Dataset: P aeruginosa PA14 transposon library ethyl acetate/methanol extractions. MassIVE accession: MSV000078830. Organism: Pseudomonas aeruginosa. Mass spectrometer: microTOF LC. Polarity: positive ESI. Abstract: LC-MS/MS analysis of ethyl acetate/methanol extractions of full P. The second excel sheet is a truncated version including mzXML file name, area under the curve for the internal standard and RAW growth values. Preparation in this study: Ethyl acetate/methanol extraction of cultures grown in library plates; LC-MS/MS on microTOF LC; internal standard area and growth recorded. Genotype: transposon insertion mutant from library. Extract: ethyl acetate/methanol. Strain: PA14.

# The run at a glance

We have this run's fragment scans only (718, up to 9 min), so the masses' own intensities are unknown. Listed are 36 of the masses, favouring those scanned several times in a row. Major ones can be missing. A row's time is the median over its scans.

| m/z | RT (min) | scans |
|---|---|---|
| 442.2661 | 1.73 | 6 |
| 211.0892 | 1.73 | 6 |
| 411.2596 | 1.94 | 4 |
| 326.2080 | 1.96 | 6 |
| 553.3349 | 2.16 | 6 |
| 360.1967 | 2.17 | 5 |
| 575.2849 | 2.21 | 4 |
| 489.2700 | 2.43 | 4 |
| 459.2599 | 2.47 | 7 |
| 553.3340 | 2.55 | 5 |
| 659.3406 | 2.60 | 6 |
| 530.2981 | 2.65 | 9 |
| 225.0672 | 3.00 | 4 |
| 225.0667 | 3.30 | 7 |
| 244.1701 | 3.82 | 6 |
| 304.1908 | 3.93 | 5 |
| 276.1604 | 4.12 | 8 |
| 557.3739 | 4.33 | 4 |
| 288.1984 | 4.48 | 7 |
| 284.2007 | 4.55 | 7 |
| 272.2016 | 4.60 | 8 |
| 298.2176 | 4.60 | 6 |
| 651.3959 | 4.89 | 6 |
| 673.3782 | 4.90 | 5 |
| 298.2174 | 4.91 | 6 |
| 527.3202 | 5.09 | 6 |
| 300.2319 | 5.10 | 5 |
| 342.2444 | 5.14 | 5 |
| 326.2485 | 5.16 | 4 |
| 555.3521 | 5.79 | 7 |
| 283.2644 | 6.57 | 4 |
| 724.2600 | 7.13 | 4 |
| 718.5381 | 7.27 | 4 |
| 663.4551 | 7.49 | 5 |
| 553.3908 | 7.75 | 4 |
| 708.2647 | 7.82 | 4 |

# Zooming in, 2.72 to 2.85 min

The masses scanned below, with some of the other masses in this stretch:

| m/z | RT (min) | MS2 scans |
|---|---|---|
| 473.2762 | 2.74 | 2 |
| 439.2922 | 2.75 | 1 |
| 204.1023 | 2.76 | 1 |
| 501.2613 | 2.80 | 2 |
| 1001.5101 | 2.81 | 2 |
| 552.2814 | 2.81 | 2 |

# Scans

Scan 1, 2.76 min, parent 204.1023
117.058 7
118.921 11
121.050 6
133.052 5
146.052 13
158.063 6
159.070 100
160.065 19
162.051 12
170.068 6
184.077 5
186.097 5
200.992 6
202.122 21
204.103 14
Likely formula C12H13NO2 ([M+H]+, ion C12H14NO2+). Likely class: Quinolines and derivatives. A better scan would help confirm this.

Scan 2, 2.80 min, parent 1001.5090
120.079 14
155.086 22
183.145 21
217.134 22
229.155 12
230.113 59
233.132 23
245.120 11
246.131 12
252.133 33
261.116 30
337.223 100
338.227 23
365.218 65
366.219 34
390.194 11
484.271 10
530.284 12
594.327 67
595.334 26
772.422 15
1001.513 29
Best ion formula, uncertain: C50H69N10O12+.
Chance of each structure for C50H68N10O12 [M+H]+: CCC(C)C(NC(=O)C1CCCN1C(=O)CNC(=O)C1CCCN1C(=O)C(Cc1ccccc1)NC(=O)C1CCCN1C(=O)C(N)Cc1ccc(O)cc1)C(=O)N1CCCC1C(=O)NC(CC(N)=O)C(=O)O (0.21); not listed (0.79)
Peaks: 1001.513 = C50H69N10O12+ precursor; 233.132 = C18H17+; 229.155 = C11H21N2O3+; 217.134 = C13H17N2O+; 155.086 = C12H11+

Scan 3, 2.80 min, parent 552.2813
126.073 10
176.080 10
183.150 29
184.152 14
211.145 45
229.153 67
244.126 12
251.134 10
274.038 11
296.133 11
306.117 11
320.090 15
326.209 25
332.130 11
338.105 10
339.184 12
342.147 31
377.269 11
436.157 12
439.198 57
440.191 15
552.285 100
[M+Na]+ of C27H39N5O6; a weak lead is CCC(C)C(NC(=O)C1CCCN1C(=O)CNC(=O)C1CCCN1C(=O)C(N)Cc1ccccc1)C(=O)O or something close to it. Another ion of the same compound would help confirm this.
Peaks: 552.285 = C27H39N5NaO6+ precursor; 436.157 = C20H23N5NaO5+ loss of C7H16O; 332.130 = C13H19N5NaO4+; 183.150 = C10H19N2O+

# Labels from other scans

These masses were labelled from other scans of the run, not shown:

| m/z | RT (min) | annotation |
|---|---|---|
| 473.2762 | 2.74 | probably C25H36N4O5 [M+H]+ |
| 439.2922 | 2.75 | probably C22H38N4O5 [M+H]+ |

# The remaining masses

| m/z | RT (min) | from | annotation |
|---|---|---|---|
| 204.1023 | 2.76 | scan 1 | probably C12H13NO2 [M+H]+ |
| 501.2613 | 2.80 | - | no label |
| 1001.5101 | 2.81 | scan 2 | tentatively C50H69N10O12+ |
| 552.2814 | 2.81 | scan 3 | tentatively CCC(C)C(NC(=O)C1CCCN1C(=O)CNC(=O)C1CCCN1C(=O)C(N)Cc1ccccc1)C(=O)O or an isomer, C27H39N5O6 [M+Na]+ |